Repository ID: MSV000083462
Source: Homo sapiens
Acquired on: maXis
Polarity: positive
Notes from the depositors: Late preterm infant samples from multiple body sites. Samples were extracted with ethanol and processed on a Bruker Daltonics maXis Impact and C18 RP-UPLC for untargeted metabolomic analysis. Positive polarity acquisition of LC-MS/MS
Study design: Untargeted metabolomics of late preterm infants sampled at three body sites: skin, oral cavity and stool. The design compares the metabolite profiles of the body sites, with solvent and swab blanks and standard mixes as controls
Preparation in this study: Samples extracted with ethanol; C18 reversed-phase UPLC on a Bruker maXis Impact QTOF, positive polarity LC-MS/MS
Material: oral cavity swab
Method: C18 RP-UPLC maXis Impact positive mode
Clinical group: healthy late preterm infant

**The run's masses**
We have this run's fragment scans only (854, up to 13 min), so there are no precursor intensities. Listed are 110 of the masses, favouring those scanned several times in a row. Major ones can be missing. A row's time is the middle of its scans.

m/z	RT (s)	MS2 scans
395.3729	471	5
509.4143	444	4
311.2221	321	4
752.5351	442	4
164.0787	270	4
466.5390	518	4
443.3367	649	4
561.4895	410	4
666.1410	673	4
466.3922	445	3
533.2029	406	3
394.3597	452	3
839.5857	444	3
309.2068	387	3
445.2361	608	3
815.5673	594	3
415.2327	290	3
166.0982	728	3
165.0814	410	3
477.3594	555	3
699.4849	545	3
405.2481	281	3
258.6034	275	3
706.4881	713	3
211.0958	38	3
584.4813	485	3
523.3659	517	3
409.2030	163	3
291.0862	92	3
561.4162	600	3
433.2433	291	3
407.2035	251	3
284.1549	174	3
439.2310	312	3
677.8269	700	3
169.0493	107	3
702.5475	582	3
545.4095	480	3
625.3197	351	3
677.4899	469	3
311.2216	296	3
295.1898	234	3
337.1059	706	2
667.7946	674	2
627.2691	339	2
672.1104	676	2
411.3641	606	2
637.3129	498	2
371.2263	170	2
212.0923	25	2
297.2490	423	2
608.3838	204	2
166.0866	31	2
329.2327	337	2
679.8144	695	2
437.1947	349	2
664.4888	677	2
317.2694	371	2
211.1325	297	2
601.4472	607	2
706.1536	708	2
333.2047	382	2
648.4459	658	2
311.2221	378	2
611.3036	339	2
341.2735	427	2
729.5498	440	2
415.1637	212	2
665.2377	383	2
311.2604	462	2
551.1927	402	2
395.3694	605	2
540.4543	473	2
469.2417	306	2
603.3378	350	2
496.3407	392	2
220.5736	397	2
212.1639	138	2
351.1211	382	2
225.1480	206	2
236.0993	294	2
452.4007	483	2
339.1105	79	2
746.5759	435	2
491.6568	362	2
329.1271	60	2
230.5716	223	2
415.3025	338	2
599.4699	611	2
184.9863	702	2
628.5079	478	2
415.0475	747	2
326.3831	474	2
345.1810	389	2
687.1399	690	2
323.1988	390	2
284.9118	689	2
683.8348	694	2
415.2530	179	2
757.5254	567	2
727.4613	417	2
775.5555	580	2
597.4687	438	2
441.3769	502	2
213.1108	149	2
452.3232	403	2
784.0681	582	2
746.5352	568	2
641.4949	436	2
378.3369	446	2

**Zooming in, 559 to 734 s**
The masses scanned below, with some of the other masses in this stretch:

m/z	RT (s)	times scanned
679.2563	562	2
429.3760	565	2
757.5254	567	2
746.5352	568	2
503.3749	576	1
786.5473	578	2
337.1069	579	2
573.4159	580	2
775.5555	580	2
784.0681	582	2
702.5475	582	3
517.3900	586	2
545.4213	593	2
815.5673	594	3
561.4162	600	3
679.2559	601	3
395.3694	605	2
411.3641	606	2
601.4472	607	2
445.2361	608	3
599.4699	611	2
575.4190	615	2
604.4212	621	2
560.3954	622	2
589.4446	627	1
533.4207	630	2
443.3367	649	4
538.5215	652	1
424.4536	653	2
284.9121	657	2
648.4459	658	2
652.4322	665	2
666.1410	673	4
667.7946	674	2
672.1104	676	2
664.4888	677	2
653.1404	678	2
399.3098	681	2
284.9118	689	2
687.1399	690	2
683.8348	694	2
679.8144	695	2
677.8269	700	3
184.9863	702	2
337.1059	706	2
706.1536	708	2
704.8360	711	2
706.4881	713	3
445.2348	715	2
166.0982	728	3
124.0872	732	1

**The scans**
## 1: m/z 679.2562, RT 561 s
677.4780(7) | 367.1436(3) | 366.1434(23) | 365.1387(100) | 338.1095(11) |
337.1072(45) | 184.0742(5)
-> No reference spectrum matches. Candidate ion formulas, none certain: C33H43O15+ 0.34; C31H44NaO15+ 0.10; C40H39O10+ 0.08.

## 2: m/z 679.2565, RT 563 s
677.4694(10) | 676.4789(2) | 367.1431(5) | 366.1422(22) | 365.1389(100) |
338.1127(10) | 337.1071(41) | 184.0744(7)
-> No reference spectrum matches. Candidate ion formulas, none certain: C40H39O10+ 0.12.

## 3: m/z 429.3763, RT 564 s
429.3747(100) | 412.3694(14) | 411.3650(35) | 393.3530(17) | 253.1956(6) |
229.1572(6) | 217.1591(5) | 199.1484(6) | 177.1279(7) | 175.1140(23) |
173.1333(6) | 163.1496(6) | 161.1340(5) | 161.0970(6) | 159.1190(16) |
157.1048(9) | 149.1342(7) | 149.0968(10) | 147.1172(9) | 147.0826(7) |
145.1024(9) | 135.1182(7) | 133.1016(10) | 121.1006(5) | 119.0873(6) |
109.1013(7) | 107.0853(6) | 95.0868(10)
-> [M+H]+ of C29H48O2; a weak lead is CCC(CCC(C)C1CCC2C3C(=O)C=C4CC(O)CCC4(C)C3CCC12C)C(C)C or something close to it. Class: Steroids and steroid derivatives.
Possible structures for C29H48O2 [M+H]+ (probability): CCC(CCC(C)C1CCC2C3C(=O)C=C4CC(O)CCC4(C)C3CCC12C)C(C)C 24%; 6alpha-hydroxystigmast-4-en-3-one, CCC(CCC(C)C1CCC2C3CC(O)C4=CC(=O)CCC4(C)C3CCC12C)C(C)C 10%; CCC(CCC(C)C1CCC2C3C(C=O)=C4CC(O)CCC4(C)C3CCC12C)C(C)C 5%; not listed 61%
Assigned peaks: m/z 429.3747 precursor; m/z 411.3650 C29H47O+; m/z 393.3530 C29H45+; m/z 229.1572 C16H21O+; m/z 217.1591 C15H21O+; m/z 199.1484 C15H19+; m/z 177.1279 C12H17O+; m/z 175.1140 C12H15O+; m/z 173.1333 C13H17+; m/z 163.1496 C12H19+; m/z 161.1340 C12H17+; m/z 161.0970 C11H13O+; m/z 159.1190 C12H15+; m/z 149.1342 C11H17+; m/z 149.0968 C10H13O+; m/z 147.1172 C11H15+; m/z 145.1024 C11H13+; m/z 135.1182 C10H15+; m/z 133.1016 C10H13+; m/z 121.1006 C9H13+; m/z 119.0873 C9H11+; m/z 109.1013 C8H13+; m/z 107.0853 C8H11+; m/z 95.0868 C7H11+

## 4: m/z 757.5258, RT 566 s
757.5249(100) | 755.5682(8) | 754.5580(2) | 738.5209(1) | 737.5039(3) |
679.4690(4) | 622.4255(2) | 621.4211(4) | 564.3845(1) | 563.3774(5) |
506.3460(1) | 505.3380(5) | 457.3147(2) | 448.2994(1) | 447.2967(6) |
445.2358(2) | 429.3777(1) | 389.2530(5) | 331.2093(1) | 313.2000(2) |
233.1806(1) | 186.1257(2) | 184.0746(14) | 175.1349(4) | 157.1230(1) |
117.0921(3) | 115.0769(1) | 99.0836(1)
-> Tentative composition C42H75N2NaO6P+. This ion alone may not settle the call.
Assigned peaks: m/z 757.5249 precursor; m/z 186.1257 C11H17NNa+; m/z 157.1230 C9H17O2+; m/z 117.0921 C6H13O2+; m/z 115.0769 C6H11O2+

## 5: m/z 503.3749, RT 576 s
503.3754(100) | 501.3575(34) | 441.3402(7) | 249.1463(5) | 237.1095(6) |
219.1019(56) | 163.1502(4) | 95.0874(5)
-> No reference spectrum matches. No formula scored well. Fragments with one fitting formula: 163.1502 C12H19+, 95.0874 C7H11+.

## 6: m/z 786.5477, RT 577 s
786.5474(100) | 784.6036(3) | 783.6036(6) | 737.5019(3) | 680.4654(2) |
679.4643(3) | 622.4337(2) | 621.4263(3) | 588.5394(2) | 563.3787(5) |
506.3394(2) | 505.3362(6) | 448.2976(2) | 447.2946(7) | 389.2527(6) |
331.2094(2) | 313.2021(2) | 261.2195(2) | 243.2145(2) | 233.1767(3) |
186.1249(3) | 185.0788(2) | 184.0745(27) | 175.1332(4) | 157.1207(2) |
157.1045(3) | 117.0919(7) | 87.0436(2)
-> Tentative composition C44H78NNaO7P+. This ion alone may not settle the call.
Assigned peaks: m/z 786.5474 precursor; m/z 622.4337 C37H62NNaO3P+; m/z 233.1767 C12H25O4+; m/z 186.1249 C11H17NNa+; m/z 175.1332 C9H19O3+; m/z 157.1207 C9H17O2+; m/z 117.0919 C6H13O2+; m/z 87.0436 C4H7O2+

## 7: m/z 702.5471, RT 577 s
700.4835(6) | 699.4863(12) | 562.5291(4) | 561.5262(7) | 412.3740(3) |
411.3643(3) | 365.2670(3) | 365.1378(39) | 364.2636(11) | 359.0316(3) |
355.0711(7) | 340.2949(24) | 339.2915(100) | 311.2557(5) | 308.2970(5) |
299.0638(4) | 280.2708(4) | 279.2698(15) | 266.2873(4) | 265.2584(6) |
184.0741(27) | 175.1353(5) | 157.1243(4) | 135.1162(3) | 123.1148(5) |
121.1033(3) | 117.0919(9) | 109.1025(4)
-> Ion formula C39H77NO7P+; adduct and structure open. Class: Glycerophospholipids. This scan alone may not settle the call.
Assigned peaks: m/z 561.5262 C37H69O3+; m/z 339.2915 C21H39O3+; m/z 311.2557 C19H35O3+; m/z 308.2970 C20H38NO+; m/z 279.2698 C19H35O+; m/z 117.0919 C6H13O2+

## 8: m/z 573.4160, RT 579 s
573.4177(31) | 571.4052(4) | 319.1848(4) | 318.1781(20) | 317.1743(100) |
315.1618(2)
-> Likely formula C33H58O6 ([M+Na]+, ion C33H58NaO6+).
Assigned peaks: m/z 573.4177 precursor; m/z 319.1848 C17H28NaO4+; m/z 317.1743 C17H26NaO4+

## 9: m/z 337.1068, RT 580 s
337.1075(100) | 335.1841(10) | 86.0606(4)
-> Tentative composition C18H18NaO5+. This scan alone may not settle the call.

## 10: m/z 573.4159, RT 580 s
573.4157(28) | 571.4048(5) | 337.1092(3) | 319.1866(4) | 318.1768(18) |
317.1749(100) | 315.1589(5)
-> Likely formula C33H58O6 ([M+Na]+, ion C33H58NaO6+).
Assigned peaks: m/z 573.4157 precursor; m/z 317.1749 C17H26NaO4+

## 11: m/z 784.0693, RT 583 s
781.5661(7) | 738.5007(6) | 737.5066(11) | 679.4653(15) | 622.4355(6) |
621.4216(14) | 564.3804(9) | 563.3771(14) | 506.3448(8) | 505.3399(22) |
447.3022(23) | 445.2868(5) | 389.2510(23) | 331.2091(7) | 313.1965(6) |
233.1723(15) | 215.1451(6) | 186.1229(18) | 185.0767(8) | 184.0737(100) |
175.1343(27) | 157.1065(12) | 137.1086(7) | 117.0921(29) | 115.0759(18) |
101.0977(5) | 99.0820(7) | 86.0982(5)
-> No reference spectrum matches. No formula scored well. Fragments with one fitting formula: 137.1086 C8H13N2+, 86.0982 C5H12N+.

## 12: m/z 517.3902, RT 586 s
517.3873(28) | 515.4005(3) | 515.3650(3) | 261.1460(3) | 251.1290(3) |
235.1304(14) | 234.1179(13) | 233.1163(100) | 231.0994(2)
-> Likely formula C30H54O5 ([M+Na]+, ion C30H54NaO5+). This scan alone may not settle the call.

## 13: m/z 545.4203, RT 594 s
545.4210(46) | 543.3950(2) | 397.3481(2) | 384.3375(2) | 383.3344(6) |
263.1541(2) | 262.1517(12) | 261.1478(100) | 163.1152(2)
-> Likely formula C32H58O5 ([M+Na]+, ion C32H58NaO5+).
Possible structures for C32H58O5 [M+Na]+ (probability): CCCCCCCCCCCCCCCCCC(=O)OC1CCC(C)C23OC(C)C(CC(O)C12C)C3O (in silico) 4%; CCCCCCCCCCCCCCCCCC(=O)OC1CCC(O)C2CC(=O)OC(C)CCCCC12 (in silico) 3%; CCCCCCCCCCCCCCCCCOC1OC2OC3(C)CCC4C(C)CCC(C1C)C24OO3 (in silico) 3%; not listed 90%

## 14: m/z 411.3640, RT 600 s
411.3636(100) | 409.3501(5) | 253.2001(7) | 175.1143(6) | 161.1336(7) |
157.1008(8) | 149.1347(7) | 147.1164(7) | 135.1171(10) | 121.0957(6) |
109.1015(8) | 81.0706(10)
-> Tentative composition C29H47O+. This scan alone may not settle the call.
Possible structures (probability): Calysterol, CC(C)C1=C(CC(C)C2CCC3C4CC=C5CC(O)CCC5(C)C4CCC23C)C1C as [M+H]+ 21%; CCC(CCC(C)C1CC(O)C2C3C(O)C=C4CC(O)CCC4(C)C3CCC12C)C(C)C as [M+H-2H2O]+ 8%; not listed 71%
Assigned peaks: m/z 411.3636 precursor; m/z 161.1336 C12H17+; m/z 157.1008 C12H13+; m/z 147.1164 C11H15+; m/z 135.1171 C10H15+; m/z 109.1015 C8H13+; m/z 81.0706 C6H9+

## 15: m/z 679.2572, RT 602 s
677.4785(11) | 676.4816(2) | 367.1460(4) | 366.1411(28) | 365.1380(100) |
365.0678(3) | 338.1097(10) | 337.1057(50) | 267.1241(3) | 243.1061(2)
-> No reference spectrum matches. Candidate ion formulas, none certain: C33H43O15+ 0.26; C31H44NaO15+ 0.09.

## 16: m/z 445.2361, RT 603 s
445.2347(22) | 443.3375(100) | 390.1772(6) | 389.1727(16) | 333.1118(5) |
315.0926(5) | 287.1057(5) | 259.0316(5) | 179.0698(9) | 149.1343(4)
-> Tentative composition C20H39NaO7P+. Some main peaks are unassigned, so the spectrum may be mixed.

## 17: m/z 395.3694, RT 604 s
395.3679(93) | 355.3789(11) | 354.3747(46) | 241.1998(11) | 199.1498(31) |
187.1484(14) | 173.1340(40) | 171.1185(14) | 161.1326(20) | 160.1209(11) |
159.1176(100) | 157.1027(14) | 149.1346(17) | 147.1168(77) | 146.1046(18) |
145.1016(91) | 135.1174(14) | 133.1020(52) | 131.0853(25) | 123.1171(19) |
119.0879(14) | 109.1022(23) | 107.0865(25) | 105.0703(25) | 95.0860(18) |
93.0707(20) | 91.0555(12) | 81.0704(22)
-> Tentative composition C29H47+. Class: Steroids and steroid derivatives.
Possible structures (probability): Ikshusterol, CCC(CCC(C)C1CCC2C3C(O)C=C4CC(O)CCC4(C)C3CCC12C)C(C)C as [M+H-2H2O]+ 19%; Stigmast-4-ene-3,6-diol, CCC(CCC(C)C1CCC2C3CC(O)C4=CC(O)CCC4(C)C3CCC12C)C(C)C as [M+H-2H2O]+ 4%; CCC(CCC(C)C1CCC2C3C=CC4=CC=CCC4(C)C3CCC12C)C(C)C as [M+H]+ 4%; not listed 73%
Assigned peaks: m/z 395.3679 precursor; m/z 199.1498 C15H19+; m/z 187.1484 C14H19+; m/z 173.1340 C13H17+; m/z 171.1185 C13H15+; m/z 161.1326 C12H17+; m/z 159.1176 C12H15+; m/z 157.1027 C12H13+; m/z 149.1346 C11H17+; m/z 147.1168 C11H15+; m/z 145.1016 C11H13+; m/z 135.1174 C10H15+; m/z 133.1020 C10H13+; m/z 131.0853 C10H11+; m/z 123.1171 C9H15+; m/z 109.1022 C8H13+; m/z 107.0865 C8H11+; m/z 105.0703 C8H9+; m/z 95.0860 C7H11+; m/z 93.0707 C7H9+; m/z 91.0555 C7H7+; m/z 81.0704 C6H9+

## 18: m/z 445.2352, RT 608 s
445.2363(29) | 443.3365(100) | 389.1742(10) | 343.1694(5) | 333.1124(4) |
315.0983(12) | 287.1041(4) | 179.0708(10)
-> Tentative composition C20H39NaO7P+. Some main peaks are unassigned, so the spectrum may be mixed.

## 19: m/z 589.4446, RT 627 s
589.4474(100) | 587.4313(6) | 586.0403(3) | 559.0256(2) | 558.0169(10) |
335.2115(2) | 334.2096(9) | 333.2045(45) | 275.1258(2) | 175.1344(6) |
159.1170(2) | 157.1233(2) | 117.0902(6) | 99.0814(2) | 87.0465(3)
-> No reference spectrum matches. Candidate ion formulas, none certain: C31H61N2O8+ 0.13.

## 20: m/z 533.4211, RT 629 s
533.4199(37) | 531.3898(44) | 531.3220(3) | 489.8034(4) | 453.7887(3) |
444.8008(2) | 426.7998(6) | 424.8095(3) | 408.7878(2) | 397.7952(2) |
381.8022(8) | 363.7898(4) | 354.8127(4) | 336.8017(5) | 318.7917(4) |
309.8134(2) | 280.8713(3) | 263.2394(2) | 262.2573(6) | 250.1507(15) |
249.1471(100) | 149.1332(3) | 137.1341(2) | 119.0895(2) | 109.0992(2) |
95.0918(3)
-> Tentative composition C31H58NaO5+.

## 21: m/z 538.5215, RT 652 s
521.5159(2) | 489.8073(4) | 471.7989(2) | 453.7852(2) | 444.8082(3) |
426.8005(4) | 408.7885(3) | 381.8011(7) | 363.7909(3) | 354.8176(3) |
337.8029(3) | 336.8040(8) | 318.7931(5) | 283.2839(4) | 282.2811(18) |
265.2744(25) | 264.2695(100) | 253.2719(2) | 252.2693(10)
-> Cer 18:1;O2/16:0, C34H67NO3, [M+H]+; ceramide by its class-specific fragments. Double-bond positions are not determined.
Assigned peaks: m/z 282.2811 C18H36NO+; m/z 264.2695 C18H34N+; m/z 252.2693 C17H34N+

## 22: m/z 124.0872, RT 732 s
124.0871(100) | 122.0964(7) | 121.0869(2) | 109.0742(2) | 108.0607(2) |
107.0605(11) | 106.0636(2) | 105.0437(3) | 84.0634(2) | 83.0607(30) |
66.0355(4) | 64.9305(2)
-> Ion formula C6H10N3+; adduct and structure open. Class: Diazines.
Assigned peaks: m/z 124.0871 precursor; m/z 107.0605 C6H7N2+; m/z 83.0607 C4H7N2+; m/z 66.0355 C4H4N+

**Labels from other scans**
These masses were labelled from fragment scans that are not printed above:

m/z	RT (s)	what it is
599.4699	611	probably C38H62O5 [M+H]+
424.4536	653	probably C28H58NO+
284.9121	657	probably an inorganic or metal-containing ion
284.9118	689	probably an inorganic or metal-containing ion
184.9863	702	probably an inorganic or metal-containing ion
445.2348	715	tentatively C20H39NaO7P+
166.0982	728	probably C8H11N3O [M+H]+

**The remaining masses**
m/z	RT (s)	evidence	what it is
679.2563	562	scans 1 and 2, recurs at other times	unlabelled (perhaps background, or a peak's tail)
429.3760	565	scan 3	tentatively CCC(CCC(C)C1CCC2C3C(=O)C=C4CC(O)CCC4(C)C3CCC12C)C(C)C or an isomer, C29H48O2 [M+H]+
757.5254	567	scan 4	tentatively C42H75N2NaO6P+
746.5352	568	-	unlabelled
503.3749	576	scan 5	unlabelled
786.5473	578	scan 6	tentatively C44H78NNaO7P+
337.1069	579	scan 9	tentatively C18H18NaO5+
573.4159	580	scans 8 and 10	probably C33H58O6 [M+Na]+
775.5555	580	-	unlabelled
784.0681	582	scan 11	unlabelled
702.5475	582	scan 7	probably C39H77NO7P+
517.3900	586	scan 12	probably C30H54O5 [M+Na]+
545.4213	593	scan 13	probably C32H58O5 [M+Na]+
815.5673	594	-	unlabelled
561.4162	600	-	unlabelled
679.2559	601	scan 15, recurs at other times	unlabelled (perhaps background, or a peak's tail)
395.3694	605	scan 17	tentatively C29H47+
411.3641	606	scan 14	tentatively C29H47O+
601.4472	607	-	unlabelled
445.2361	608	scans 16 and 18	tentatively C20H39NaO7P+ (the spectrum may be mixed)
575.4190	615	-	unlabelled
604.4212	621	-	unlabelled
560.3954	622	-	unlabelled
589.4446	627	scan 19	unlabelled
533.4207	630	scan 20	tentatively C31H58NaO5+
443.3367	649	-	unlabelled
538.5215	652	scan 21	Cer 18:1;O2/16:0, C34H67NO3 [M+H]+
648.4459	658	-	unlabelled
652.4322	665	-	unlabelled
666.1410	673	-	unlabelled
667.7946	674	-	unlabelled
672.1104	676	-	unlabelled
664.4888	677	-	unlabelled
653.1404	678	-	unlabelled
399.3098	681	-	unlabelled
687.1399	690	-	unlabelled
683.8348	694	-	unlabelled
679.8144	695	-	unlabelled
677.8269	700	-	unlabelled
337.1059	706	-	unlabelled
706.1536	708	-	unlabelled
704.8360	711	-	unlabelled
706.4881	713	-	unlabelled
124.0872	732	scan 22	C6H10N3+